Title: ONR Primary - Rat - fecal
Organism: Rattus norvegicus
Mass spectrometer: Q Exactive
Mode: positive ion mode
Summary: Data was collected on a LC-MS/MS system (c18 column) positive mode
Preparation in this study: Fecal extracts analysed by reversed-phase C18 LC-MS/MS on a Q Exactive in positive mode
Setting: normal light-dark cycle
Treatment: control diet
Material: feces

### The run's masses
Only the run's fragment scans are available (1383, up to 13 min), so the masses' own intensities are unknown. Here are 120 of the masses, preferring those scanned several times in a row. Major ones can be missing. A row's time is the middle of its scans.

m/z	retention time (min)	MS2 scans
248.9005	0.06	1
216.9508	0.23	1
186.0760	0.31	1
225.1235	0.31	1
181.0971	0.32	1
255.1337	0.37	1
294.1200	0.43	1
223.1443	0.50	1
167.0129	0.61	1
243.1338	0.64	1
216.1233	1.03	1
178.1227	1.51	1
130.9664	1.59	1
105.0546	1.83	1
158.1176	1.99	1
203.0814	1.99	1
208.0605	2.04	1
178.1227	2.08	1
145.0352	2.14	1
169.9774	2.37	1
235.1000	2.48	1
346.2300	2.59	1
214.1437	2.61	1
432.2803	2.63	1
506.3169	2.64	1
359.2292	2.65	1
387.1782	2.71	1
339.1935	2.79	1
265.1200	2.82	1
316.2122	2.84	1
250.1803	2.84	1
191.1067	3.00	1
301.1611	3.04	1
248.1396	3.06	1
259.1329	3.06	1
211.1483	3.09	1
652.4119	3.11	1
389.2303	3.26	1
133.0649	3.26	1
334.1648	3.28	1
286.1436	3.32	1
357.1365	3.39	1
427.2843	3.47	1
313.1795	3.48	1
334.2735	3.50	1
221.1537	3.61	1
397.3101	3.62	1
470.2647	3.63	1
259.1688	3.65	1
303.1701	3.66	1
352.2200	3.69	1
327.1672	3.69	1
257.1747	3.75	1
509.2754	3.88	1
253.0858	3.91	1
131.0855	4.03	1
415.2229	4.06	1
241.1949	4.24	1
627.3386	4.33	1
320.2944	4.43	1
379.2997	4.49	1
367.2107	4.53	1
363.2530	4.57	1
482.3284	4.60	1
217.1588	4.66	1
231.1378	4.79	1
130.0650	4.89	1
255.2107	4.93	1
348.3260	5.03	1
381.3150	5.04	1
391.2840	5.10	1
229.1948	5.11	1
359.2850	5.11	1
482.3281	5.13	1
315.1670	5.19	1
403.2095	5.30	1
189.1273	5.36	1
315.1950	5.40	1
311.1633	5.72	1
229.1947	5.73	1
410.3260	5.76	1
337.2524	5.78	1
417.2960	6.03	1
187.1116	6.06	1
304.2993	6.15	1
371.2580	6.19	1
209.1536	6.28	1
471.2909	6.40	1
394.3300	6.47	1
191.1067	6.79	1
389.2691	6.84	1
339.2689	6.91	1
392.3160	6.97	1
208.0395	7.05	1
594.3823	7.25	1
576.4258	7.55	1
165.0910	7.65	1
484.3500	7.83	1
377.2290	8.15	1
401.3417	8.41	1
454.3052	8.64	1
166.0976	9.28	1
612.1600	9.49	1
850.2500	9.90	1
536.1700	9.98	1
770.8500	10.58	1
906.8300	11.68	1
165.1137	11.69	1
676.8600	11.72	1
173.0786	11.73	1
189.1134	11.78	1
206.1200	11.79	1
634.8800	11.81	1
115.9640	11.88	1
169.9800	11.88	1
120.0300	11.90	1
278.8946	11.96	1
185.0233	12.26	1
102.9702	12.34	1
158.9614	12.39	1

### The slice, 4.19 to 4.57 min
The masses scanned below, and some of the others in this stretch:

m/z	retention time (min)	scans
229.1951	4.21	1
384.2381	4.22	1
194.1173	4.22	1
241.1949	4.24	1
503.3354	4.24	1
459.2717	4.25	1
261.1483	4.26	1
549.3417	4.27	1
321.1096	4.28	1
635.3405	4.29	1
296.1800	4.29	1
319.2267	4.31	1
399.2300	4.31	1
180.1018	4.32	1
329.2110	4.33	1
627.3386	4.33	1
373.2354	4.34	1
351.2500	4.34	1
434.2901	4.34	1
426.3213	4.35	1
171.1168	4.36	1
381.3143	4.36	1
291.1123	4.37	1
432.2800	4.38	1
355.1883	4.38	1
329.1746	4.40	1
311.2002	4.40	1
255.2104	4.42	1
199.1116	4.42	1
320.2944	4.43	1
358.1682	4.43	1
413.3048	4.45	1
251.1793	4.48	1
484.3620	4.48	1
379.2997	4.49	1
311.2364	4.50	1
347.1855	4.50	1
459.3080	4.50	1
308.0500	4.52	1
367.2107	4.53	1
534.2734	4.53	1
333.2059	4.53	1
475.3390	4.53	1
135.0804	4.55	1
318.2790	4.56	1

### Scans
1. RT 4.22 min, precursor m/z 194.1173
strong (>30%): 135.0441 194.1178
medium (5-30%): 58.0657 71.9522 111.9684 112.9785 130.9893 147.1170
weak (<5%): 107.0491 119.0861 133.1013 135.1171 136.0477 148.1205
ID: Likely formula C11H16NO2 ([M]+, ion C11H16NO2+). (p = 0.79).
Ranked candidates for C11H16NO2 [M]+: 48% (4-carboxyphenyl)methyl-trimethylazanium, C[N+](C)(C)Cc1ccc(C(=O)O)cc1; 3% (3-carboxyphenyl)methyl-trimethylazanium, C[N+](C)(C)Cc1cccc(C(=O)O)c1; 49% other

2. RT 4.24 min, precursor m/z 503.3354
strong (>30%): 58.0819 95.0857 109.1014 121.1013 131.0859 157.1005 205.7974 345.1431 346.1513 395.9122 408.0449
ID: Ion formula probably C28H48NaO6+. This scan alone may not settle the call. (p = 0.60)

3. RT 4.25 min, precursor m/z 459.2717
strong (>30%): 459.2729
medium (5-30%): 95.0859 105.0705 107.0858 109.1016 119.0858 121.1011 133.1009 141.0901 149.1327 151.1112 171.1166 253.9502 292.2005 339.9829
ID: Fragment formulas: 107.0858 C8H11+, 95.0859 C7H11+. Ion formula probably C25H40NaO6+. (p = 0.76)

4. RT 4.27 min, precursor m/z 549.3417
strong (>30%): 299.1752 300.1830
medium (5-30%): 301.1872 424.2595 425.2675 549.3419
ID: Ion formula probably C32H45N4O4+. This scan alone may not settle the call. (p = 0.82)

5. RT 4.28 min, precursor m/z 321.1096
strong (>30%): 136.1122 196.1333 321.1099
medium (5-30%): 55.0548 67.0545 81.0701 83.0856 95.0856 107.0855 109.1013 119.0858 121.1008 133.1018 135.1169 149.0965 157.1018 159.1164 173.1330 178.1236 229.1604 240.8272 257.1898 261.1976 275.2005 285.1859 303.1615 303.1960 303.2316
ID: Ion formula probably C18H18NaO4+. This scan alone may not settle the call.

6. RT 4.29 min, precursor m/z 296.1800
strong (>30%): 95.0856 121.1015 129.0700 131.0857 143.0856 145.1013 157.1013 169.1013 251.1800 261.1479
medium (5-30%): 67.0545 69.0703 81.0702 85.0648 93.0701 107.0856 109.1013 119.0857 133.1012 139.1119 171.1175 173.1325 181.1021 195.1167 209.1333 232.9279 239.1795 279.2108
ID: Small ions: 145.1013 C11H13+, 131.0857 C10H11+, 121.1015 C9H13+, 109.1013 C8H13+, 95.0856 C7H11+.

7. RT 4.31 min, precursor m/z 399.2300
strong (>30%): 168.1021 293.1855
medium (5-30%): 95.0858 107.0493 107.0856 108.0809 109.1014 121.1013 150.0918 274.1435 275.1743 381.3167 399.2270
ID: Assigned product ions: 293.1855 C16H25N2O3+, 168.1021 C9H14NO2+, 107.0493 C7H7O+. Likely formula C23H30N2O4 ([M+H]+, ion C23H31N2O4+). (p = 0.82)

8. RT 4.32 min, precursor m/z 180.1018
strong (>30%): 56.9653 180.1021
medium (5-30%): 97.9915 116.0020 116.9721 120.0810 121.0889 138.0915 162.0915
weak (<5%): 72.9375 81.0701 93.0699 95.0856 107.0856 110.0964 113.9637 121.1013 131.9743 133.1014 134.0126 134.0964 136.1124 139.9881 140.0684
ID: The ion is C10H14NO2+.

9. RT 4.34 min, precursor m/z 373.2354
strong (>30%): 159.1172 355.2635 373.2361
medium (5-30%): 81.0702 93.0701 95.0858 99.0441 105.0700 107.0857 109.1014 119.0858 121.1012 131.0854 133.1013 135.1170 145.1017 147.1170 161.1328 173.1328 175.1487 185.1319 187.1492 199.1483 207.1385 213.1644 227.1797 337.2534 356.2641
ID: Ion formula probably C21H34NaO4+. (p = 0.50).
Ranked candidates for C21H34O4 [M+Na]+: 38% Tetrahydrocorticosterone, CC12CC(O)C3C(CCC4CC(O)CCC43C)C1CCC2C(=O)CO; 62% other

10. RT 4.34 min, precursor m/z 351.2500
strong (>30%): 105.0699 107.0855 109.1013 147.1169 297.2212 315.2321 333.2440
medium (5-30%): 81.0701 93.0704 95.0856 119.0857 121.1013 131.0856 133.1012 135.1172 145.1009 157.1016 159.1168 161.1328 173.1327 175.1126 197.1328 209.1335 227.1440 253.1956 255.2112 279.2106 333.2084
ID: Small ions: 147.1169 C11H15+, 109.1013 C8H13+, 107.0855 C8H11+, 105.0699 C8H9+, 81.0701 C6H9+.

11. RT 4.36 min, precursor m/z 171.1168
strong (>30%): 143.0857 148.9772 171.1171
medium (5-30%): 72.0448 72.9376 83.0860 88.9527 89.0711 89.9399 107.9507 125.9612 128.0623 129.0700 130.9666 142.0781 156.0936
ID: Ion formula probably C13H15+. Possibly formed in the source.

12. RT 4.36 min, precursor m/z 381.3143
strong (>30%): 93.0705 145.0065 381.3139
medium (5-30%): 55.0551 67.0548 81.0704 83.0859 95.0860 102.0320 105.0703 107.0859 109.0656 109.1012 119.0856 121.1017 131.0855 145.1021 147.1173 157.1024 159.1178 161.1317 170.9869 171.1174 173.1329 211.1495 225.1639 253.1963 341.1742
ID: Assigned product ions: 95.0860 C7H11+, 93.0705 C7H9+. The ion is C27H41O+. (p = 0.91). Class: Steroids and steroid derivatives.
Ranked candidates: 5% CC(C=CC1CC1C)C1CCC2C3=CC=C4CC(O)CCC4(C)C3CCC21C as [M+H]+; 5% C=C(C)CC=CC(C)C1CCC2C3=CC=C4CC(O)CCC4(C)C3CCC21C as [M+H]+; 4% Secalciferol, C=C1CCC(O)CC1=CC=C1CCCC2(C)C1CCC2C(C)CCC(O)C(C)(C)O as [M+H-2H2O]+; 4% CC(CCC(O)C(C)(C)O)C1CCC2C3=CC=C4CC(O)CCC4(C)C3CCC21C as [M+H-2H2O]+; 82% other

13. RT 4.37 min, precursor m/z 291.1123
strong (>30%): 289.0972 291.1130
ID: Ion formula probably C18H15N2O2+. This scan alone may not settle the call.

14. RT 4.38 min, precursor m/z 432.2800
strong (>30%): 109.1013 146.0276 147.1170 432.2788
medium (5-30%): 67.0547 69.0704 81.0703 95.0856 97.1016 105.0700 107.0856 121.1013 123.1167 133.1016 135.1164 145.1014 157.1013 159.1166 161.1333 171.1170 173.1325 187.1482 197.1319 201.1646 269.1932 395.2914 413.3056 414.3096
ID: [M+Na]+ of C24H40O5; a weak lead is Muricholic acid, CC(CCC(=O)O)C1CCC2C3C(O)C(O)C4CC(O)CCC4(C)C3CCC12C or something close to it. The selected precursor is its M+1 isotope peak. (p = 0.51)

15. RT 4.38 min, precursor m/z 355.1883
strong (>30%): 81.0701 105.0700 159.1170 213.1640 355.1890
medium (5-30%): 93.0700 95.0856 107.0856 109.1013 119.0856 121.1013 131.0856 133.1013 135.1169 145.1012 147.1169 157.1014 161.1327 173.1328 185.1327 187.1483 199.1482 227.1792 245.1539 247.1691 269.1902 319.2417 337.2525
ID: Peaks explained: 213.1640 C16H21+, 159.1170 C12H15+, 81.0701 C6H9+. Likely formula C20H28O4 ([M+Na]+, ion C20H28NaO4+). (p = 0.77)

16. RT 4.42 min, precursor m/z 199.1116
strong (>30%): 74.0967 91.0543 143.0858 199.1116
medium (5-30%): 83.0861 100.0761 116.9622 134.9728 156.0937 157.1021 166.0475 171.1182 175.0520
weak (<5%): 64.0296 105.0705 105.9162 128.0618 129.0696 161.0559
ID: The ion is C14H15O+. This scan alone may not settle the call.

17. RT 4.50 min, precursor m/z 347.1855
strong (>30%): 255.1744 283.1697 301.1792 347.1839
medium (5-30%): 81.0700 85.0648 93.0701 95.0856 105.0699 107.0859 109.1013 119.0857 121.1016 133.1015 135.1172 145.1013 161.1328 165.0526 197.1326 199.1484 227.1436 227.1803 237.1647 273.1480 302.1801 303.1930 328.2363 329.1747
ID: Peaks explained: 301.1792 C19H25O3+, 283.1697 C19H23O2+, 255.1744 C18H23O+. The ion is C20H27O5+. (p = 0.99)

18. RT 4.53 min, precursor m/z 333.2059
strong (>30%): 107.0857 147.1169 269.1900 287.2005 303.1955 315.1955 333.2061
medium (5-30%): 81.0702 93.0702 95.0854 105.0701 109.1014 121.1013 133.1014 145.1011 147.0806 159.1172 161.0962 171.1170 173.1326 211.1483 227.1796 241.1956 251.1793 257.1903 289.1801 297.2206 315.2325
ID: Likely formula C20H28O4 ([M+H]+, ion C20H29O4+). (p = 0.88)

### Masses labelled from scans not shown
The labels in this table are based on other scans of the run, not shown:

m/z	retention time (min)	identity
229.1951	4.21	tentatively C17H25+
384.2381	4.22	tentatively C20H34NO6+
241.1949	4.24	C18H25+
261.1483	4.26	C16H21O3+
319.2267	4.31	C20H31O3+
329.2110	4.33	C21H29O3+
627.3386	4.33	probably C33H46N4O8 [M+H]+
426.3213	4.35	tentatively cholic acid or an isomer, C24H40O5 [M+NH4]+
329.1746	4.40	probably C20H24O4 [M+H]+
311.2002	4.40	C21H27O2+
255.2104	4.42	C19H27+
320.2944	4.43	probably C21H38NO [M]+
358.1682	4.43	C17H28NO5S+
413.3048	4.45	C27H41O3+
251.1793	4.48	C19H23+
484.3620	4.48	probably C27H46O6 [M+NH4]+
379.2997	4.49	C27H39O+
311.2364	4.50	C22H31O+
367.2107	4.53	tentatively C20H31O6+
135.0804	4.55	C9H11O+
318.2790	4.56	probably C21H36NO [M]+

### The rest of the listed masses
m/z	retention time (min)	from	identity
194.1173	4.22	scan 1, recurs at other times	probably C11H16NO2 [M]+ (perhaps background, or a peak's tail)
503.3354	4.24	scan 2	tentatively C28H48NaO6+
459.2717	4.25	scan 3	tentatively C25H40NaO6+
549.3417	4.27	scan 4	tentatively C32H45N4O4+
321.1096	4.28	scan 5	tentatively C18H18NaO4+
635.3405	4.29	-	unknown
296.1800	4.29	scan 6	unknown
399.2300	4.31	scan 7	probably C23H30N2O4 [M+H]+
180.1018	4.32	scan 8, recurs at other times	probably C10H14NO2+ (perhaps background, or a peak's tail)
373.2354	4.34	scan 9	tentatively C21H34NaO4+
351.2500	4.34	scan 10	unknown
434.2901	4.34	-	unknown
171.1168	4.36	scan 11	tentatively C13H15+
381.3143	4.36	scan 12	C27H41O+
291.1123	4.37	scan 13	tentatively C18H15N2O2+
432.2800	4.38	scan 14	perhaps an isotope peak of C24H40NaO5+
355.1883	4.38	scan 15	probably C20H28O4 [M+Na]+
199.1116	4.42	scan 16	probably C14H15O+
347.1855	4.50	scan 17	C20H27O5+
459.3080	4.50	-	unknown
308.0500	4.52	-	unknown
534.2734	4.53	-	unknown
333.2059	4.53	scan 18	probably C20H28O4 [M+H]+
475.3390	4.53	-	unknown